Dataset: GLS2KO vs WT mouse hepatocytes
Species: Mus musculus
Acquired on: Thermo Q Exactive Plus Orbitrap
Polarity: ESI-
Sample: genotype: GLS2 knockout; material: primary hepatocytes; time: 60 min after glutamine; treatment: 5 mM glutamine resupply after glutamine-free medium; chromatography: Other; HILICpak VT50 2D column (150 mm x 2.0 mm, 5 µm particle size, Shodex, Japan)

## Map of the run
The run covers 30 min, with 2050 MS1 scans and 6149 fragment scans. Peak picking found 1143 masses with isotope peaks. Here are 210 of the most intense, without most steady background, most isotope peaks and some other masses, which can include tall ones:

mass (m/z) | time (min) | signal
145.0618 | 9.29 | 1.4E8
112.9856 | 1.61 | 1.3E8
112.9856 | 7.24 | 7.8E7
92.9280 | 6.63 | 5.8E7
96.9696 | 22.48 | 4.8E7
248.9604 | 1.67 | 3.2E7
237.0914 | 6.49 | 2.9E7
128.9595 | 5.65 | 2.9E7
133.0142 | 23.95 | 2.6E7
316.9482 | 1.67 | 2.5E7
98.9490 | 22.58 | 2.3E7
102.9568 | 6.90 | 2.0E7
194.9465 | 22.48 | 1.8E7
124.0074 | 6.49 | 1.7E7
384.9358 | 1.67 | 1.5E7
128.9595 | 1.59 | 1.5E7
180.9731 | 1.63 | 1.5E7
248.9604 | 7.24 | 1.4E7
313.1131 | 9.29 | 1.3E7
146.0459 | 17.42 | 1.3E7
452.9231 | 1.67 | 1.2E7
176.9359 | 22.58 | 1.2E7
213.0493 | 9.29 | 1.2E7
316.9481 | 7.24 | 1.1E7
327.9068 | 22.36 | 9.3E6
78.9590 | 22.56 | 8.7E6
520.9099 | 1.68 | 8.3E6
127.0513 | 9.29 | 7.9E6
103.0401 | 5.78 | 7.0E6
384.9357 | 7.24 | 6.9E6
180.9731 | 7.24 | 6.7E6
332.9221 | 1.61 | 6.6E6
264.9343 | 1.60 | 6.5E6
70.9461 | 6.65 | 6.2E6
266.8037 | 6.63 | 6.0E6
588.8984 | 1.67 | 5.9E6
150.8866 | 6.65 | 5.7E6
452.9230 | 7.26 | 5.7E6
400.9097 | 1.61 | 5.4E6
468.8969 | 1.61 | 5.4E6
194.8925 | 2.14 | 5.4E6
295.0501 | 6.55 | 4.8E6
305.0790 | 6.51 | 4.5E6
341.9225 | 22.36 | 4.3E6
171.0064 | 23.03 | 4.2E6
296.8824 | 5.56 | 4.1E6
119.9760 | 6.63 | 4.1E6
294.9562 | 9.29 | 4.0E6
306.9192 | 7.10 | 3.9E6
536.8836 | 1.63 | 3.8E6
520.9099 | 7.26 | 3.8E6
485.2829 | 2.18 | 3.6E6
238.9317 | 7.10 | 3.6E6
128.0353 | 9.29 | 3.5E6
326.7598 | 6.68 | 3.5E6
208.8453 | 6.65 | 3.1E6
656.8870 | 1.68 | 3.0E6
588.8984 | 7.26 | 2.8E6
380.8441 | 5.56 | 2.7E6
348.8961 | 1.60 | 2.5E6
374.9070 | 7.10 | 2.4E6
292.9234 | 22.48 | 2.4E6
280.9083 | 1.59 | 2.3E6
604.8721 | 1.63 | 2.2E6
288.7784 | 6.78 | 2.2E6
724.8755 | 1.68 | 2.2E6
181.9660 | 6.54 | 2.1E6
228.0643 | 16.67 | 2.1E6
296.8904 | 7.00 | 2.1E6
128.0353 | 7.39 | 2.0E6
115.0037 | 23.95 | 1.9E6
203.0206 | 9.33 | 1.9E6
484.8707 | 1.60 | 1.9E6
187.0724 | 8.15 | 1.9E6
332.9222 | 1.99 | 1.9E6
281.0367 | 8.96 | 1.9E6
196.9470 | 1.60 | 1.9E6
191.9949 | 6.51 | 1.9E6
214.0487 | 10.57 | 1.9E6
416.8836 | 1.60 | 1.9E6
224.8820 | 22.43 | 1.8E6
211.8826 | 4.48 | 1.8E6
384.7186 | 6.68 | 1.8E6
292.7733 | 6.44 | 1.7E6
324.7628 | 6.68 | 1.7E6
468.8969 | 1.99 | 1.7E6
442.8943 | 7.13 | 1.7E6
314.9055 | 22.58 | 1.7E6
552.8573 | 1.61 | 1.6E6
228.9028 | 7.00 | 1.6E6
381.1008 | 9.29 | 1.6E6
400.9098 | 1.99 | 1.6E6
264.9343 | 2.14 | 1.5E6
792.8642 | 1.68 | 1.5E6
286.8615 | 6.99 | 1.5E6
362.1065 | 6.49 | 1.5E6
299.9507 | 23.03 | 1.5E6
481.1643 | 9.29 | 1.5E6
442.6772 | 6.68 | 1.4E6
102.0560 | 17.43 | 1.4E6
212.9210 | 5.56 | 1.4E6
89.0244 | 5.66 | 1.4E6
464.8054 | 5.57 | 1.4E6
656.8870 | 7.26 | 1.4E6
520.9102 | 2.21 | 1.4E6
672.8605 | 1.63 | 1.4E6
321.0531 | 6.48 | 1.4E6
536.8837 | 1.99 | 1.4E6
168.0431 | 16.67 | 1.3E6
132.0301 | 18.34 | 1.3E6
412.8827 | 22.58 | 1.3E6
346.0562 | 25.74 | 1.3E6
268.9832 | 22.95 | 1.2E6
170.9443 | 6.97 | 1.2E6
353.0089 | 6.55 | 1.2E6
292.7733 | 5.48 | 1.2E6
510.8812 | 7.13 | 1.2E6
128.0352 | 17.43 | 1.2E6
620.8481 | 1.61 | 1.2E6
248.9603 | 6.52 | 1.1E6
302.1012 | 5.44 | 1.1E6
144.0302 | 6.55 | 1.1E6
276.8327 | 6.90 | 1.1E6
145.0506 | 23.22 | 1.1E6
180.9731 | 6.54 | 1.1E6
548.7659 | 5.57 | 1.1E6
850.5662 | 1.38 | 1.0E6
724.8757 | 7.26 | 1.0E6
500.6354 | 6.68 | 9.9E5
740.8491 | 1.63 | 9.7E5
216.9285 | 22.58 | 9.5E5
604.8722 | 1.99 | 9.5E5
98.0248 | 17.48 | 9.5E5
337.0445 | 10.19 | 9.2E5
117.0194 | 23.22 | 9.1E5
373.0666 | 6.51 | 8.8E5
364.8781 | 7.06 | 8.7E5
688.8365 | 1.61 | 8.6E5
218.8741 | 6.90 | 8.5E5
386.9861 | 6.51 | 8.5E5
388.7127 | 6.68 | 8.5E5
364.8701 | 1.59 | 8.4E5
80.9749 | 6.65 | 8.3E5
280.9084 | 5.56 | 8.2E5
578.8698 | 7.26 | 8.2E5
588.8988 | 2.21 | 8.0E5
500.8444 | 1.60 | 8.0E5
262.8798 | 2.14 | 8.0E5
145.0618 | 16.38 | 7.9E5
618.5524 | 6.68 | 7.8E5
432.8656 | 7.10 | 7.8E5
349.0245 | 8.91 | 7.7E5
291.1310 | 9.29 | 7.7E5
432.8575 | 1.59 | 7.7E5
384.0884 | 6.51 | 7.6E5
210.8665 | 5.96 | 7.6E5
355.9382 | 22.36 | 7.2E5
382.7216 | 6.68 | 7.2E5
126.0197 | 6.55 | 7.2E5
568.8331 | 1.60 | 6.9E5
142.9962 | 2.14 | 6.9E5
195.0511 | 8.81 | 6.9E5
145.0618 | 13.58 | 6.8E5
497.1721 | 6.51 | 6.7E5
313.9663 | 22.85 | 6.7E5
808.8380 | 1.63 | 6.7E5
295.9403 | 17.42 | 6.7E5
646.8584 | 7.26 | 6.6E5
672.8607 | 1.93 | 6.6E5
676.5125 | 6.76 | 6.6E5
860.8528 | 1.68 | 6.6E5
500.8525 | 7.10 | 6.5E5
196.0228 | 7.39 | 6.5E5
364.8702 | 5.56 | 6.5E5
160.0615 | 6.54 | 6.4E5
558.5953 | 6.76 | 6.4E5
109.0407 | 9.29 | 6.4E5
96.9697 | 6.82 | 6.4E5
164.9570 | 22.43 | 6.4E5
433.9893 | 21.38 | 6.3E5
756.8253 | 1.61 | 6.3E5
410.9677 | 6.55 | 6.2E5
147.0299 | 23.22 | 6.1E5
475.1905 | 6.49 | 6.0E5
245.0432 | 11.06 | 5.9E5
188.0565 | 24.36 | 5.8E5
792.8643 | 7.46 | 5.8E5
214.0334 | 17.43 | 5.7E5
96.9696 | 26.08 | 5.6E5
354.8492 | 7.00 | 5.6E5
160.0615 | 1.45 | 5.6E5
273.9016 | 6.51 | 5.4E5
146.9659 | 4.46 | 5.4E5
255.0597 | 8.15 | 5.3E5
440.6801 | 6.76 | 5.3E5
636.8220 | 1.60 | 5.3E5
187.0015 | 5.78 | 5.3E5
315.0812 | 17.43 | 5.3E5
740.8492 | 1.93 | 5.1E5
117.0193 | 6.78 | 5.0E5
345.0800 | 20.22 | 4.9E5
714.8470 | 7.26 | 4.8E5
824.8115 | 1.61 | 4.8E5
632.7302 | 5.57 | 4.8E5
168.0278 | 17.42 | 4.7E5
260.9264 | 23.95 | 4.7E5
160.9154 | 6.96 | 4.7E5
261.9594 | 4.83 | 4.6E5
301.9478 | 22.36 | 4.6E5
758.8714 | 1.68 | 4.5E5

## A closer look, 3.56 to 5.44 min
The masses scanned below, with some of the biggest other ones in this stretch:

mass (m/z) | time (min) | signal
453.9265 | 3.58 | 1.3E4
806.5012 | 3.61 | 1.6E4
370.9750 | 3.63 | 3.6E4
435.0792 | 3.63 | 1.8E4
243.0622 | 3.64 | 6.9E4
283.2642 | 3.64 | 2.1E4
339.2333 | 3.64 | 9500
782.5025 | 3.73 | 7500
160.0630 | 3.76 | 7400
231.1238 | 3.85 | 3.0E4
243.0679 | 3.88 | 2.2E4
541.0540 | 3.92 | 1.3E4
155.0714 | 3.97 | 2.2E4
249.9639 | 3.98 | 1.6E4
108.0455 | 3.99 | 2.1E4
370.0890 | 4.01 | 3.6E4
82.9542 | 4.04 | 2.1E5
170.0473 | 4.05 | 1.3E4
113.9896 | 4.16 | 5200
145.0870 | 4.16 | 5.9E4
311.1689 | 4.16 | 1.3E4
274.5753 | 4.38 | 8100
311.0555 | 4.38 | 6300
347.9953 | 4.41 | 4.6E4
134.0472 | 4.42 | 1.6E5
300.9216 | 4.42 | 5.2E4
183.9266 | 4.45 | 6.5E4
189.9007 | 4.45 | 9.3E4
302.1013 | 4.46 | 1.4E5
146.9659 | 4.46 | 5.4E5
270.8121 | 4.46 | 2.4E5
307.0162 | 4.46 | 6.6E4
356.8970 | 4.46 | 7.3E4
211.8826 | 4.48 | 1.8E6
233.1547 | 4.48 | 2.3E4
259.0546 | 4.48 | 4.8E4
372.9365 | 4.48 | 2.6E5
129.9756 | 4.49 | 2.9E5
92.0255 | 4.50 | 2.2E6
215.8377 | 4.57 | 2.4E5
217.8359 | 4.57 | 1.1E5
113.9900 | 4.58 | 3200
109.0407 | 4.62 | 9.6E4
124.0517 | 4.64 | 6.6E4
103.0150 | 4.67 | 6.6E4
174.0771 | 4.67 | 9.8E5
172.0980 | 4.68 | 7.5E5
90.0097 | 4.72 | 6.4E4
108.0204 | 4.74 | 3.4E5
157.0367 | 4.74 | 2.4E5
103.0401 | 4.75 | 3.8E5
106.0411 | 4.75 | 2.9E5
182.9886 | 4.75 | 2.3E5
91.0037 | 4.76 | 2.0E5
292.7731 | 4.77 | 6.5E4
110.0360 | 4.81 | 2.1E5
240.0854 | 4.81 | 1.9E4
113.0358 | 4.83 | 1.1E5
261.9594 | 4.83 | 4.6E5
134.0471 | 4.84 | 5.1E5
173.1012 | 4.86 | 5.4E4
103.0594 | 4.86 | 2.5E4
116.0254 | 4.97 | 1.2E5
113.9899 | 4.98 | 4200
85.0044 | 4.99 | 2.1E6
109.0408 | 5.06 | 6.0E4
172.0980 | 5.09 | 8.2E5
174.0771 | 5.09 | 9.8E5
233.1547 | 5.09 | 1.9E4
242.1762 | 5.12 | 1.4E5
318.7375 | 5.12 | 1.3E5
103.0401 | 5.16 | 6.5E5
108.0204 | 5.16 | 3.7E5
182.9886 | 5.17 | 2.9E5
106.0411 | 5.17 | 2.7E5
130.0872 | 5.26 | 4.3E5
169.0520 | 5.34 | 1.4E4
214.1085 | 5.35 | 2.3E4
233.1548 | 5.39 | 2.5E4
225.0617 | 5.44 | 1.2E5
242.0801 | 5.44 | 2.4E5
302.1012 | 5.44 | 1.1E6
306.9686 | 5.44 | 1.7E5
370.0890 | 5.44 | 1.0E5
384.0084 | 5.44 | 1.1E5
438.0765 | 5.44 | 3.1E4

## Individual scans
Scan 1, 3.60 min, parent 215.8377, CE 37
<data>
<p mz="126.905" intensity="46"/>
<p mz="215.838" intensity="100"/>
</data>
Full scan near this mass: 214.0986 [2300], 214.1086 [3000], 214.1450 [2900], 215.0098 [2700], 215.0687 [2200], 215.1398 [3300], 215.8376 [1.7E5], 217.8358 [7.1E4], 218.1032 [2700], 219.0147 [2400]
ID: Reads as inorganic or metal-containing ion.

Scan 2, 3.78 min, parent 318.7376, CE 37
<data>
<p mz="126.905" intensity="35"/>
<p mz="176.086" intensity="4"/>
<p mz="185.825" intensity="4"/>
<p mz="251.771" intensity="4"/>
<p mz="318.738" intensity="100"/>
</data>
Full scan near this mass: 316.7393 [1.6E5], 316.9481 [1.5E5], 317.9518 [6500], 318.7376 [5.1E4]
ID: Reads as inorganic or metal-containing ion.

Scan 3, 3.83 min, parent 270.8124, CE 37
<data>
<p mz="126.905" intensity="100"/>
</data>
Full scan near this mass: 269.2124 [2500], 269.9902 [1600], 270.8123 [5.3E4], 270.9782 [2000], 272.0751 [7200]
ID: Reads as inorganic or metal-containing ion.

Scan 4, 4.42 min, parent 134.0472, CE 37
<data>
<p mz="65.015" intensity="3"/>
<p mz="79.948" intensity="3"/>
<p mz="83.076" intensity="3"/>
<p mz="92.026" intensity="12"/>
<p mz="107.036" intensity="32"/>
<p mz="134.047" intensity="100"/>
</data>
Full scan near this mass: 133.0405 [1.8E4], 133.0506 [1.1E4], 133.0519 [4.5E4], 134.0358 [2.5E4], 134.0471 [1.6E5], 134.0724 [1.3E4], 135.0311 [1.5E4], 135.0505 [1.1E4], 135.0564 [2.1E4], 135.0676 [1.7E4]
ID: Composition C5H4N5-; not identified further.
Peak formulas, by exact mass: 134.047 precursor; 107.036 C4H3N4-; 92.026 C4H2N3-; 65.015 C3HN2-

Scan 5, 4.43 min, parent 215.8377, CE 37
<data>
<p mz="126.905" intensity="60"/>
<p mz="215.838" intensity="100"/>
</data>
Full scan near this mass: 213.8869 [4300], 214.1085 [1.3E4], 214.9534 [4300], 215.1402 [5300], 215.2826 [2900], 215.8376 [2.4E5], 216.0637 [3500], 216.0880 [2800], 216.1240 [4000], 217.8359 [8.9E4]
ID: Reads as inorganic or metal-containing ion.

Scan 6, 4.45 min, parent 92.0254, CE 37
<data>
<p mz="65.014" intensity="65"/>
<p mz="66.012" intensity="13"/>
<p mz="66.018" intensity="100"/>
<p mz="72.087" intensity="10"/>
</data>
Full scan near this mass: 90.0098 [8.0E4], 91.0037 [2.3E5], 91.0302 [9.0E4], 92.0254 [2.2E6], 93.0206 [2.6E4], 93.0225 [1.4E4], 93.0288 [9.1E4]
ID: Composition C4H2N3-; not identified further. Possibly formed in the source. Some main peaks are unassigned, so the spectrum may be mixed.

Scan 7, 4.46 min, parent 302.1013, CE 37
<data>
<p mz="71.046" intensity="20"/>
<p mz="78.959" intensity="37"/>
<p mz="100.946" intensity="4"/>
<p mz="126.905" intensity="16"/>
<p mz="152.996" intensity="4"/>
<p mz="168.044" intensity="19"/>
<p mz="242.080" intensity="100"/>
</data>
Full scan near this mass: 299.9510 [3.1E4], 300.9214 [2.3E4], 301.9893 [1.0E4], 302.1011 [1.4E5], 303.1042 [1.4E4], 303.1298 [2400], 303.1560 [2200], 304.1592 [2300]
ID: Composition C9H21NO8P-; not identified further. Class: Organic phosphoric acids and derivatives.
Ranked candidates: 0.28 Glycero-3-phosphocholine, C[N+](C)(C)CCOP(=O)([O-])OCC(O)CO as [M+HCOO]-; 0.09 CN(C)CCOP(=O)(O)OCC(O)CO as [M+CH3COO]-; 0.05 beta-glycerylphosphocholine, C[N+](C)(C)CCOP(=O)([O-])OC(CO)CO as [M+HCOO]-; 0.58 something else
Peak formulas, by exact mass: 242.080 C7H17NO6P-; 168.044 C4H11NO4P-; 152.996 C3H6O5P-; 78.959 O3P-

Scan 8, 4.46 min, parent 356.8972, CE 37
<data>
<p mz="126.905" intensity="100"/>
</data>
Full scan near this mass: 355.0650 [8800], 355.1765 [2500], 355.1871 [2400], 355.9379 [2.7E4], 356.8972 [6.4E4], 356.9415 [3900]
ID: Reads as inorganic or metal-containing ion.

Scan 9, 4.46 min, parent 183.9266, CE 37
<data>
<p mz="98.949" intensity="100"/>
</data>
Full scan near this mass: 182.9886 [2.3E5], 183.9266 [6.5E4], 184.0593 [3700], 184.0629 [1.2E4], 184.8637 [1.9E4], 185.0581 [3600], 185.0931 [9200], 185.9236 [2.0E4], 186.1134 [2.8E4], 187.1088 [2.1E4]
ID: Reads as inorganic or metal-containing ion.

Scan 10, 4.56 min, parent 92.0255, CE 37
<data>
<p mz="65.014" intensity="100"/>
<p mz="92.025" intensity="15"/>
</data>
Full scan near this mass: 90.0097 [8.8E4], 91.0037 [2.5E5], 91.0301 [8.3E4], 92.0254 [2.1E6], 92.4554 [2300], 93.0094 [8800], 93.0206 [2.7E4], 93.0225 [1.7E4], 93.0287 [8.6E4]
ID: Likely formula C4H3N3 ([M-H]-, ion C4H2N3-). Class: Organonitrogen compounds.
Ranked candidates for C4H3N3 [M-H]-: 0.29 2-(aminomethylidene)propanedinitrile, N#CC(C#N)=CN; 0.05 2-aminobut-2-enedinitrile, N#CC=C(N)C#N; 0.04 1H-pyrazole-4-carbonitrile, N#Cc1cn[nH]c1; 0.62 something else
Peak formulas, by exact mass: 92.025 precursor; 65.014 C3HN2-

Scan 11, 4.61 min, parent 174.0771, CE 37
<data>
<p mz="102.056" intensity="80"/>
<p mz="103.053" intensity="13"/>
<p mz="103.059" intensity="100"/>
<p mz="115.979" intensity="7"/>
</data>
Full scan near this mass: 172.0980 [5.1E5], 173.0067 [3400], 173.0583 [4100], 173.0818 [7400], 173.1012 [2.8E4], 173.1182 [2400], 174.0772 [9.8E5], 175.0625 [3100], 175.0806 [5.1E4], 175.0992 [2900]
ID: Likely formula C7H13NO4 ([M-H]-, ion C7H12NO4-). Some main peaks are unassigned, so the spectrum may be mixed.

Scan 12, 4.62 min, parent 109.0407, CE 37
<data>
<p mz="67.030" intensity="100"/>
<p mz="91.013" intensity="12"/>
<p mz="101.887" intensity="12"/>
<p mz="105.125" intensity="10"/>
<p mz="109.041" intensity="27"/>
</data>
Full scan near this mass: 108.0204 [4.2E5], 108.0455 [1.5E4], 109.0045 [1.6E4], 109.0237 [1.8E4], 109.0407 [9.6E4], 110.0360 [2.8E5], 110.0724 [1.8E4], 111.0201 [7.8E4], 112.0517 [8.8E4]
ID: Likely formula C5H6N2O ([M-H]-, ion C5H5N2O-).
Ranked candidates for C5H6N2O [M-H]-: 0.16 1-Acetylimidazole, CC(=O)n1ccnc1; 0.03 1-(2H-imidazol-2-yl)ethanone, CC(=O)C1N=CC=N1; 0.81 something else
Peak formulas, by exact mass: 109.041 precursor; 67.030 C3H3N2-

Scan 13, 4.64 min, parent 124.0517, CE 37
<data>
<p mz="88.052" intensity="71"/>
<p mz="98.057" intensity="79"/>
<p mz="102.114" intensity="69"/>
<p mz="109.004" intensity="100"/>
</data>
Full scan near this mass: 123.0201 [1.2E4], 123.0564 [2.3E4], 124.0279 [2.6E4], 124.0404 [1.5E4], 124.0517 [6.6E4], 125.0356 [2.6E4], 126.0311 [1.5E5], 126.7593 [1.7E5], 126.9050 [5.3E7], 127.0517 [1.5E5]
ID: Best ion formula, uncertain: C5H6N3O-. Some main peaks are unassigned, so the spectrum may be mixed.

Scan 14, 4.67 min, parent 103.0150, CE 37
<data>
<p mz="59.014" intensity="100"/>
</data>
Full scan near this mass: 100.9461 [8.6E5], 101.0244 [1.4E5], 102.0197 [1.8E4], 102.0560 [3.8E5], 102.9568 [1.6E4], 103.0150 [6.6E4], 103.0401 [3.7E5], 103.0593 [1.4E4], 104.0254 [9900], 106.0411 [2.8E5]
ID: Likely formula C2H4N2O3 ([M-H]-, ion C2H3N2O3-). The spectrum may be mixed.

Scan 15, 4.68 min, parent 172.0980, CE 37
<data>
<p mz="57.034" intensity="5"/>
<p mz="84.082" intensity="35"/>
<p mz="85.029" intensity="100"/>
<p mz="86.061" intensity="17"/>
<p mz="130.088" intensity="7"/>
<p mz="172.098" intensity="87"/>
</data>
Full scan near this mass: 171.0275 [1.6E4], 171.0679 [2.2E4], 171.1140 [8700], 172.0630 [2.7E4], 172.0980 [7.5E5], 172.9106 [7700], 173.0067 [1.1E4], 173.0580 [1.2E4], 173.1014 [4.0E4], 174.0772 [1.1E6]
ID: Likely formula C8H15NO3 ([M-H]-, ion C8H14NO3-).
Ranked candidates for C8H15NO3 [M-H]-: 0.33 CC(C)(C(=O)O)N1CCOCC1; 0.67 something else
Peak formulas, by exact mass: 172.098 precursor; 130.088 C6H12NO2-; 86.061 C4H8NO-; 85.029 C4H5O2-; 84.082 C5H10N-; 57.034 C3H5O-

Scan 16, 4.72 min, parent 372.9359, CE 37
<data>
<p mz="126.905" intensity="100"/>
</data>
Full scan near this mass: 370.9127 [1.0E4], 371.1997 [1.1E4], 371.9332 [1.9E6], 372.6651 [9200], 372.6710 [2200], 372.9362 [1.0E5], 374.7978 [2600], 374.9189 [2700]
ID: Reads as inorganic or metal-containing ion.

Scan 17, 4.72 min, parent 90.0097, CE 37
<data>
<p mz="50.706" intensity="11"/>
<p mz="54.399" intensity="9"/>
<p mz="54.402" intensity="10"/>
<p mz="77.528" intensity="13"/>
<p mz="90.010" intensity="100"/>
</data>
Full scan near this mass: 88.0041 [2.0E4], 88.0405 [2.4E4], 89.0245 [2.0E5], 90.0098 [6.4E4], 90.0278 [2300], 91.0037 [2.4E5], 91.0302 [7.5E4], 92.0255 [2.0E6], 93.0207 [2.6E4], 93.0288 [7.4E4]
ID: Composition C4N3-; not identified further. Another ion of the same compound would help confirm this.

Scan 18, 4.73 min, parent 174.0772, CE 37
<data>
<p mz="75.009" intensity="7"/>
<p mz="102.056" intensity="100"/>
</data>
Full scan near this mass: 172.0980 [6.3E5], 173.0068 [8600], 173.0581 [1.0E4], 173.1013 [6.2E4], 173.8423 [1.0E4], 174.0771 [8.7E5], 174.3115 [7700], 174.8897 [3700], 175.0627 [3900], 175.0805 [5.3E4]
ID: Likely formula C7H13NO4 ([M-H]-, ion C7H12NO4-). Class: Carboxylic acids and derivatives.
Peak formulas, by exact mass: 102.056 C4H8NO2-; 75.009 C2H3O3-

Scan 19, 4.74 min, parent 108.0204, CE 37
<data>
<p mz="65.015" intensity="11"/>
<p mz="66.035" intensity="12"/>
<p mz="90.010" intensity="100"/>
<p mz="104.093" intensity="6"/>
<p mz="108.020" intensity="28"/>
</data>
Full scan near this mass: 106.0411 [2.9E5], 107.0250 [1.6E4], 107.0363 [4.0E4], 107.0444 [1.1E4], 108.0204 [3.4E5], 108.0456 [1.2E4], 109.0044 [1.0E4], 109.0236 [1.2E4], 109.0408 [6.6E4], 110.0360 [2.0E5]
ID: Likely formula C4H3N3O ([M-H]-, ion C4H2N3O-).
Ranked candidates for C4H3N3O [M-H]-: 0.20 2-[amino(hydroxy)methylidene]propanedinitrile, N#CC(C#N)=C(N)O; 0.11 N#CCC(C#N)=NO (in silico); 0.07 2-[(hydroxyamino)methylidene]propanedinitrile, N#CC(C#N)=CNO; 0.62 something else
Peak formulas, by exact mass: 108.020 precursor; 90.010 C4N3-; 65.015 C3HN2-

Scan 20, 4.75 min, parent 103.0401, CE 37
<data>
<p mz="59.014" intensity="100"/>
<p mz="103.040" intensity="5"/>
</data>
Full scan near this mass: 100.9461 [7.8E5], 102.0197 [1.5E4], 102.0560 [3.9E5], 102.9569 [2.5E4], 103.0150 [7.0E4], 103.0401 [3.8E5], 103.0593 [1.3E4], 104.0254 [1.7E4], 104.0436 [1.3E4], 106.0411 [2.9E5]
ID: Composition C4H7O3-; not identified further.
Peak formulas, by exact mass: 103.040 precursor; 59.014 C2H3O2-

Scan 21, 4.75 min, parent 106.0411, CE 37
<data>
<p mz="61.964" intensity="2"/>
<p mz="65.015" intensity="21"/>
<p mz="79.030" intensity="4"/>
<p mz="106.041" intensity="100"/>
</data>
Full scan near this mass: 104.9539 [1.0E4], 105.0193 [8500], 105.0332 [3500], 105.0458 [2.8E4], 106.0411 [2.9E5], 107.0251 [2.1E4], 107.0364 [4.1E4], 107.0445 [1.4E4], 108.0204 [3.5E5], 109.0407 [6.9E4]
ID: Likely formula C5H5N3 ([M-H]-, ion C5H4N3-).
Ranked candidates for C5H5N3 [M-H]-: 0.23 5H-imidazo[1,2-b]pyrazole, c1cn2[nH]ccc2n1; 0.04 5-methyl-1H-pyrazole-3-carbonitrile, Cc1cc(C#N)n[nH]1; 0.04 2-ethanimidoylpropanedinitrile, CC(=N)C(C#N)C#N; 0.69 something else
Peak formulas, by exact mass: 106.041 precursor; 79.030 C4H3N2-; 65.015 C3HN2-

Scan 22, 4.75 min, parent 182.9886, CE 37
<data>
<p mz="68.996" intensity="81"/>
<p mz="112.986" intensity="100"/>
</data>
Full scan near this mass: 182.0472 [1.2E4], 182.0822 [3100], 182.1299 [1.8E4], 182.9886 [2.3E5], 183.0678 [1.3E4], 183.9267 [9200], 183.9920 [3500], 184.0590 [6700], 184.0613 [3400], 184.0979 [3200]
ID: Composition C3HF6O2-; not identified further.
Peak formulas, by exact mass: 112.986 C2F3O2-; 68.996 CF3-

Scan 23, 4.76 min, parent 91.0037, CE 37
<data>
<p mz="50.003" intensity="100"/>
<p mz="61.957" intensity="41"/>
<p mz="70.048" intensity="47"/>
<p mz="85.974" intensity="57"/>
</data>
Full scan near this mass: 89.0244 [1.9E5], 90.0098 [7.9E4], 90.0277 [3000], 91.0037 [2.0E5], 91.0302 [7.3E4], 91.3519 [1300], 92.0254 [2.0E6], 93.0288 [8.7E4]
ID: Best ion formula, uncertain: C2H3O4-.

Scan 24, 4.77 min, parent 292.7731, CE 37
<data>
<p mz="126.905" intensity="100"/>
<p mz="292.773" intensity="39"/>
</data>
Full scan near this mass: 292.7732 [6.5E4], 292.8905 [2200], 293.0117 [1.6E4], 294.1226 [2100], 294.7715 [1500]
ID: Reads as inorganic or metal-containing ion.

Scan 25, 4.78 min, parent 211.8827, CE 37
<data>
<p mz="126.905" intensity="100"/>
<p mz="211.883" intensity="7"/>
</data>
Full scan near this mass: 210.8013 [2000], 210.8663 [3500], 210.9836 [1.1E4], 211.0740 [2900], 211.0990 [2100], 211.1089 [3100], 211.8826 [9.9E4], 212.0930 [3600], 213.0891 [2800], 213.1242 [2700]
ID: Reads as inorganic or metal-containing ion.

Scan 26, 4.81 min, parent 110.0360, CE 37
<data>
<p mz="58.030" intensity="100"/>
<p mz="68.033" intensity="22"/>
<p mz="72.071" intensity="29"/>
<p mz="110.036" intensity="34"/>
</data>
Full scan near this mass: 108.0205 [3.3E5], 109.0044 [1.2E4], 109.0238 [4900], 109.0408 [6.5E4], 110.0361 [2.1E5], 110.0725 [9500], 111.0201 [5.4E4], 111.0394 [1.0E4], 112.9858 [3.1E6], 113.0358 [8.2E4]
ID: Best ion formula, uncertain: C4H4N3O-.

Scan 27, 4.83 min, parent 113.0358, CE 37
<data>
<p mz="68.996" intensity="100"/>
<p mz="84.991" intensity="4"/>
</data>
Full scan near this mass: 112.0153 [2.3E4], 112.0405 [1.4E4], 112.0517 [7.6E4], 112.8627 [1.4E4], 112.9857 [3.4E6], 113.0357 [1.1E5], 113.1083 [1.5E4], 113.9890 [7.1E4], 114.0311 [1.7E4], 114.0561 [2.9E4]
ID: Likely formula C4H6N2O2 ([M-H]-, ion C4H5N2O2-). Some main peaks are unassigned, so the spectrum may be mixed. The spectrum may be mixed.

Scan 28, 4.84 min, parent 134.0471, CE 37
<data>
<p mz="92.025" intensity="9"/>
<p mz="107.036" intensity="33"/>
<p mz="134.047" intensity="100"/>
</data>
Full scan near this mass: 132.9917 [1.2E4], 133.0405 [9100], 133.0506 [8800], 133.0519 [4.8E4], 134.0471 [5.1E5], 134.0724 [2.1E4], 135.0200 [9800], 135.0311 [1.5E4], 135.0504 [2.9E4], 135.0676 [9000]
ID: Composition C5H4N5-; not identified further.
Peak formulas, by exact mass: 134.047 precursor; 107.036 C4H3N4-; 92.025 C4H2N3-

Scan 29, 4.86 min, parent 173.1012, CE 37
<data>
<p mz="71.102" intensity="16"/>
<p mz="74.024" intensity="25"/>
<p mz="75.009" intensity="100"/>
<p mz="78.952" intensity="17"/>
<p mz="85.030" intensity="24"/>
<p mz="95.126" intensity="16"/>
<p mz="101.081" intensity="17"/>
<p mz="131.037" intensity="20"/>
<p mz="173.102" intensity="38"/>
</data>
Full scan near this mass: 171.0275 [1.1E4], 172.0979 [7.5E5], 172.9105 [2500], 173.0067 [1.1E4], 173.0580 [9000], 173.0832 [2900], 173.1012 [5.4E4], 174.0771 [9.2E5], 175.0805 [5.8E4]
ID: No annotation.

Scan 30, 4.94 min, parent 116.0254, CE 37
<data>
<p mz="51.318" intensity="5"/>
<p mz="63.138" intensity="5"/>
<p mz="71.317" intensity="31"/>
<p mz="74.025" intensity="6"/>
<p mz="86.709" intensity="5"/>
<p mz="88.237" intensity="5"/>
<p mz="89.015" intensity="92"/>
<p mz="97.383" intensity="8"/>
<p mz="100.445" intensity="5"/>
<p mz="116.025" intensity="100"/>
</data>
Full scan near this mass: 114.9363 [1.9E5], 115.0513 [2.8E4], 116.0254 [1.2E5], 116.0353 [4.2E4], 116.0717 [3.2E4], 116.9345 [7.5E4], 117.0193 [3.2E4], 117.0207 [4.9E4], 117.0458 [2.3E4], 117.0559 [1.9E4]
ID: Likely formula C6H3N3 ([M-H]-, ion C6H2N3-).
Ranked candidates for C6H3N3 [M-H]-: 0.10 prop-1-ene-1,1,3-tricarbonitrile, N#CCC=C(C#N)C#N; 0.04 1H-pyrrole-3,4-dicarbonitrile, N#Cc1c[nH]cc1C#N; 0.03 1H-pyrrole-2,3-dicarbonitrile, N#Cc1cc[nH]c1C#N; 0.83 something else

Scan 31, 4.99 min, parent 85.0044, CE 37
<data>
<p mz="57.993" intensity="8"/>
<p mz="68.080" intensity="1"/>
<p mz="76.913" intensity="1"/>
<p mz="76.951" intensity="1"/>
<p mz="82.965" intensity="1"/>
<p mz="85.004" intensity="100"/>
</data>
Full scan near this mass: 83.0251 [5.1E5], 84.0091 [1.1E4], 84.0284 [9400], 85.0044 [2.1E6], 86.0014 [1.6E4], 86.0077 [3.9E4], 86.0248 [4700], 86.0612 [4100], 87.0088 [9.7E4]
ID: Likely formula C2H2N2O2 ([M-H]-, ion C2HN2O2-).
Ranked candidates for C2H2N2O2 [M-H]-: 0.27 1-cyano-N-hydroxyformamide, N#CC(=O)NO; 0.73 something else
Peak formulas, by exact mass: 85.004 precursor; 57.993 CNO2-

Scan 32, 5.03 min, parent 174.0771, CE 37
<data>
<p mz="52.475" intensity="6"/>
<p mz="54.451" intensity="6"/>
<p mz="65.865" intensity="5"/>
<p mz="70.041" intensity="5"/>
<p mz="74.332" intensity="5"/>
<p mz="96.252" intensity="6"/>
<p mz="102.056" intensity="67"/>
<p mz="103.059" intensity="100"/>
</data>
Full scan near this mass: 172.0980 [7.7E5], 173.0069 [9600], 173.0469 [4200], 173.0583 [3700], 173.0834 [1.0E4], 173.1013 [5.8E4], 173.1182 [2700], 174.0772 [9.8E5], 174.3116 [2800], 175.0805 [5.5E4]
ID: Likely formula C7H13NO4 ([M-H]-, ion C7H12NO4-). Some main peaks are unassigned, so the spectrum may be mixed.

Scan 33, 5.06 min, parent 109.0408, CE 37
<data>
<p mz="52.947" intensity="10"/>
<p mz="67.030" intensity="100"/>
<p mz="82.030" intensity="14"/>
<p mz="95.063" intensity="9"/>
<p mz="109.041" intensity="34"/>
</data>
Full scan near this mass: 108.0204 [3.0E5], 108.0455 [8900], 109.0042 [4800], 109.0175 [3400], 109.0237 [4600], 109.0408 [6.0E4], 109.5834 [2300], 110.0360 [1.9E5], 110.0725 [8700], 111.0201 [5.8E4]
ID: Likely formula C5H6N2O ([M-H]-, ion C5H5N2O-).
Ranked candidates for C5H6N2O [M-H]-: 0.27 1-Acetylimidazole, CC(=O)n1ccnc1; 0.73 something else
Peak formulas, by exact mass: 109.041 precursor; 82.030 C4H4NO-; 67.030 C3H3N2-

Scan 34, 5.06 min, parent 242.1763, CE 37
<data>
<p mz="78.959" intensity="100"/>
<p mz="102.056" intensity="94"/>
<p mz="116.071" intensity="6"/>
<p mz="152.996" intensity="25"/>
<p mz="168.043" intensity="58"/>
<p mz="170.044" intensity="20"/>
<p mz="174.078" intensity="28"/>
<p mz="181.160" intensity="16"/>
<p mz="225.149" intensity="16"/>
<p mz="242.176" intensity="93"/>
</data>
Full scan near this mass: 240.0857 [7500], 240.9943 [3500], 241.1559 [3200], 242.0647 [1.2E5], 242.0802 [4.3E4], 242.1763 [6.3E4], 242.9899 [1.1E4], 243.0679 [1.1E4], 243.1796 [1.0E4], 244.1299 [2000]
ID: Likely formula C13H25NO3 ([M-H]-, ion C13H24NO3-). The spectrum may be mixed.

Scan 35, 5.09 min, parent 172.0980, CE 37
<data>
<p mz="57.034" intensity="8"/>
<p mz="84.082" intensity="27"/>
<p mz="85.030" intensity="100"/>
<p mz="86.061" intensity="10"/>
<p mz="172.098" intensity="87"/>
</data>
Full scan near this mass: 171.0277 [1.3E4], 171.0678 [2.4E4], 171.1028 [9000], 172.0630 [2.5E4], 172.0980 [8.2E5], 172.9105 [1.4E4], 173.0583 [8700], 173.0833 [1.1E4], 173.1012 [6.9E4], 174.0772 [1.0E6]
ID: Likely formula C8H15NO3 ([M-H]-, ion C8H14NO3-).
Ranked candidates for C8H15NO3 [M-H]-: 0.32 CC(C)(C(=O)O)N1CCOCC1; 0.68 something else
Peak formulas, by exact mass: 172.098 precursor; 86.061 C4H8NO-; 85.030 C4H5O2-; 84.082 C5H10N-; 57.034 C3H5O-

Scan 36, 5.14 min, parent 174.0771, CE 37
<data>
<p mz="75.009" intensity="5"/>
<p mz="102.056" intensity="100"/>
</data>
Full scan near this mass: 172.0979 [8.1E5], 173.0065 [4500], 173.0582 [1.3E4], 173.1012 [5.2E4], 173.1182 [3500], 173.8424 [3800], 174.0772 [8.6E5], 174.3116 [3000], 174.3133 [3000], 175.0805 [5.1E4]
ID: Likely formula C7H13NO4 ([M-H]-, ion C7H12NO4-). Class: Carboxylic acids and derivatives.
Peak formulas, by exact mass: 102.056 C4H8NO2-; 75.009 C2H3O3-

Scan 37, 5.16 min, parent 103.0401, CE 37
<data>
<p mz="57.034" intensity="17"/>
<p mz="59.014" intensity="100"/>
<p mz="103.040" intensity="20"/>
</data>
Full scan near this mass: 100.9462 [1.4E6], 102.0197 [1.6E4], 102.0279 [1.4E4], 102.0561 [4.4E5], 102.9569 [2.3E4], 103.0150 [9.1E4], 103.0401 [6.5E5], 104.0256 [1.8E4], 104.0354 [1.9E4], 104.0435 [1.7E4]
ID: Composition C4H7O3-; not identified further.
Peak formulas, by exact mass: 103.040 precursor; 59.014 C2H3O2-; 57.034 C3H5O-

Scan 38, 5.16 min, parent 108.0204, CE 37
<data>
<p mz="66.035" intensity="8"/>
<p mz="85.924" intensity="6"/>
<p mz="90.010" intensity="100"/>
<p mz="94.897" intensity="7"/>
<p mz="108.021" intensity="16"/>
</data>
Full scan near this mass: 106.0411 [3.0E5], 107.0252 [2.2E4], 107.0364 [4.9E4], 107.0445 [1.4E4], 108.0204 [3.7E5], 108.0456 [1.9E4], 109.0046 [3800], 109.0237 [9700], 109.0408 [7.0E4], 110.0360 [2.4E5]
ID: Likely formula C4H3N3O ([M-H]-, ion C4H2N3O-).
Peak formulas, by exact mass: 108.021 precursor; 90.010 C4N3-

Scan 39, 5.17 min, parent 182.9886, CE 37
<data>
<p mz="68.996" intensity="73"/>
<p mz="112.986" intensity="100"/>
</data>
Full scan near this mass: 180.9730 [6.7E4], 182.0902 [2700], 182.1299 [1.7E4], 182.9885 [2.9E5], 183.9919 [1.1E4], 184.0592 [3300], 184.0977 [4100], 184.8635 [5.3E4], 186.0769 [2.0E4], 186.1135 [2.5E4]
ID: Composition C3HF6O2-; not identified further.
Peak formulas, by exact mass: 112.986 C2F3O2-; 68.996 CF3-

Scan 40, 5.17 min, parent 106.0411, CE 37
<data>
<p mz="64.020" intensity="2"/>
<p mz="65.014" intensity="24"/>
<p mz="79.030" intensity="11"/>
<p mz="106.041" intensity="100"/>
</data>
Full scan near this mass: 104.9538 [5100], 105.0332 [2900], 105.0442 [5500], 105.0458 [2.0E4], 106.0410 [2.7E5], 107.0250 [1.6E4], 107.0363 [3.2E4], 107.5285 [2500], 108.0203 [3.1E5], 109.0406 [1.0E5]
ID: Likely formula C5H5N3 ([M-H]-, ion C5H4N3-).
Peak formulas, by exact mass: 106.041 precursor; 79.030 C4H3N2-; 65.014 C3HN2-; 64.020 C4H2N-

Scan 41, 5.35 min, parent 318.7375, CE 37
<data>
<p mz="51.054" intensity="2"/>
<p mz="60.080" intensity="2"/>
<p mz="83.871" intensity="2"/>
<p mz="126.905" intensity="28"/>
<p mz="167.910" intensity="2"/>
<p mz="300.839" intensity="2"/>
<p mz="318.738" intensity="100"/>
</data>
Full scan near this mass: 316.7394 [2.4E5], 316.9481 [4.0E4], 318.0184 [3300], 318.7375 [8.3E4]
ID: Reads as inorganic or metal-containing ion.

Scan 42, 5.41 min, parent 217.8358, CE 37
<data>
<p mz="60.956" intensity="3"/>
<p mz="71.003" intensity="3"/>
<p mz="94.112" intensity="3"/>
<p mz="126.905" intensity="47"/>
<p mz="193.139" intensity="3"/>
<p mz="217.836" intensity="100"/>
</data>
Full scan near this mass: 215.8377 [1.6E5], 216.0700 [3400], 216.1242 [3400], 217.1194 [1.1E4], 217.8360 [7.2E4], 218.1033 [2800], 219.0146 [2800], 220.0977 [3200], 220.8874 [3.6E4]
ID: Reads as inorganic or metal-containing ion.

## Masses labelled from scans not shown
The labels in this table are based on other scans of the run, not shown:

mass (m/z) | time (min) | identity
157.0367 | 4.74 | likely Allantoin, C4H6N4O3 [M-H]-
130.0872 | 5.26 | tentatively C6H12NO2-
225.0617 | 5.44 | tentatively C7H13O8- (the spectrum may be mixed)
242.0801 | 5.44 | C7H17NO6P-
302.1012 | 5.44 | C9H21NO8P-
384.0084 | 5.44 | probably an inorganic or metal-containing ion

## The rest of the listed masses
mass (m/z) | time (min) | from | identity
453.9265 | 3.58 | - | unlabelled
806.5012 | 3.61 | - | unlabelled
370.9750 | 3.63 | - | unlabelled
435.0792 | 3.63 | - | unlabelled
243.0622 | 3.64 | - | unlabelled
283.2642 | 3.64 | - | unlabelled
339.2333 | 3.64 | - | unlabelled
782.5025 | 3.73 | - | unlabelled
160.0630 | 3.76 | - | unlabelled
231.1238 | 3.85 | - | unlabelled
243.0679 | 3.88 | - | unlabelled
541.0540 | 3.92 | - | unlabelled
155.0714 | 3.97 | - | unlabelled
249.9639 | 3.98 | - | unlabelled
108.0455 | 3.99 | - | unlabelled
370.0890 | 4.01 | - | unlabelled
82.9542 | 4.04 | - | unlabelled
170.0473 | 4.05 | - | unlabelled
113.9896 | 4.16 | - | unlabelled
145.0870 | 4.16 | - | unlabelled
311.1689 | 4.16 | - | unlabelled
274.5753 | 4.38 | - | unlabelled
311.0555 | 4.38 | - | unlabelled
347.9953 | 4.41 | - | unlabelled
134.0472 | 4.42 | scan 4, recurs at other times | C5H4N5- (perhaps background, or a peak's tail)
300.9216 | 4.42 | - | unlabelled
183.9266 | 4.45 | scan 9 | probably an inorganic or metal-containing ion
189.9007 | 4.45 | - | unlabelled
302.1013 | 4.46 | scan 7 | C9H21NO8P-
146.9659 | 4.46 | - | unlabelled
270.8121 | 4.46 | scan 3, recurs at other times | probably an inorganic or metal-containing ion (perhaps background, or a peak's tail)
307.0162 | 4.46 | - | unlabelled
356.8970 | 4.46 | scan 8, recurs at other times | probably an inorganic or metal-containing ion (perhaps background, or a peak's tail)
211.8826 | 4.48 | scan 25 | probably an inorganic or metal-containing ion
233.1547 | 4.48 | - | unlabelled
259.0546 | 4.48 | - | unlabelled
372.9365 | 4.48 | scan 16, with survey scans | probably an isotope peak of 371.9332
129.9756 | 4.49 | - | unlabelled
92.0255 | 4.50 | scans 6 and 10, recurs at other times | probably C4H3N3 [M-H]- (perhaps background, or a peak's tail)
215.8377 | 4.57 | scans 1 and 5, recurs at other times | probably an inorganic or metal-containing ion (perhaps background, or a peak's tail)
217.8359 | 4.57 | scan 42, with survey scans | probably an isotope peak of 215.8377
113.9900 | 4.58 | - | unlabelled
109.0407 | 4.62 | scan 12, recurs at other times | probably C5H6N2O [M-H]- (perhaps background, or a peak's tail)
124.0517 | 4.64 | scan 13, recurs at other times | tentatively C5H6N3O- (the spectrum may be mixed) (perhaps background, or a peak's tail)
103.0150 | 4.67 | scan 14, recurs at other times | probably C2H4N2O3 [M-H]- (the spectrum may be mixed) (perhaps background, or a peak's tail)
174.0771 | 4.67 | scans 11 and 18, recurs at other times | probably C7H13NO4 [M-H]- (the spectrum may be mixed) (perhaps background, or a peak's tail)
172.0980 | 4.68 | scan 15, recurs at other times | probably C8H15NO3 [M-H]- (perhaps background, or a peak's tail)
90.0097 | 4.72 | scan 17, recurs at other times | probably C4N3- (perhaps background, or a peak's tail)
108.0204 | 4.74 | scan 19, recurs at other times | probably C4H3N3O [M-H]- (perhaps background, or a peak's tail)
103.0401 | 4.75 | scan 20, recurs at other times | C4H7O3- (perhaps background, or a peak's tail)
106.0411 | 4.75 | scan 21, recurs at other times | probably C5H5N3 [M-H]- (perhaps background, or a peak's tail)
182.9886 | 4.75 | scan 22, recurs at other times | C3HF6O2- (perhaps background, or a peak's tail)
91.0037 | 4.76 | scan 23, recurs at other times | tentatively C2H3O4- (perhaps background, or a peak's tail)
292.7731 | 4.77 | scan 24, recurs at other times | probably an inorganic or metal-containing ion (perhaps background, or a peak's tail)
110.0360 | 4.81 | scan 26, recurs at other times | tentatively C4H4N3O- (perhaps background, or a peak's tail)
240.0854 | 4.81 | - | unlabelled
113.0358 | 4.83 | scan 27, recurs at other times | probably C4H6N2O2 [M-H]- (the spectrum may be mixed) (perhaps background, or a peak's tail)
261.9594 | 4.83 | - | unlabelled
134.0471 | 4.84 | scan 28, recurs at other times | C5H4N5- (perhaps background, or a peak's tail)
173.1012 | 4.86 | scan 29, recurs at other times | unlabelled (perhaps background, or a peak's tail)
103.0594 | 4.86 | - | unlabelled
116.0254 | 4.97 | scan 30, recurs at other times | probably C6H3N3 [M-H]- (perhaps background, or a peak's tail)
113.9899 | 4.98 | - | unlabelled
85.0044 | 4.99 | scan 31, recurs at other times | probably C2H2N2O2 [M-H]- (perhaps background, or a peak's tail)
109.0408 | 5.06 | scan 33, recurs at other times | probably C5H6N2O [M-H]- (perhaps background, or a peak's tail)
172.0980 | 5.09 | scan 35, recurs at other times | probably C8H15NO3 [M-H]- (perhaps background, or a peak's tail)
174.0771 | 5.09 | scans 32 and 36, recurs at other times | probably C7H13NO4 [M-H]- (the spectrum may be mixed) (perhaps background, or a peak's tail)
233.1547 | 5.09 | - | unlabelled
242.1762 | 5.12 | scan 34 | probably C13H25NO3 [M-H]- (the spectrum may be mixed)
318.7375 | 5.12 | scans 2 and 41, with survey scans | probably an isotope peak of 316.7394
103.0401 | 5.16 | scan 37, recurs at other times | C4H7O3- (perhaps background, or a peak's tail)
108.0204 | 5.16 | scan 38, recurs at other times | probably C4H3N3O [M-H]- (perhaps background, or a peak's tail)
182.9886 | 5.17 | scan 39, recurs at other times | C3HF6O2- (perhaps background, or a peak's tail)
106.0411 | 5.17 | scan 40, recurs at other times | probably C5H5N3 [M-H]- (perhaps background, or a peak's tail)
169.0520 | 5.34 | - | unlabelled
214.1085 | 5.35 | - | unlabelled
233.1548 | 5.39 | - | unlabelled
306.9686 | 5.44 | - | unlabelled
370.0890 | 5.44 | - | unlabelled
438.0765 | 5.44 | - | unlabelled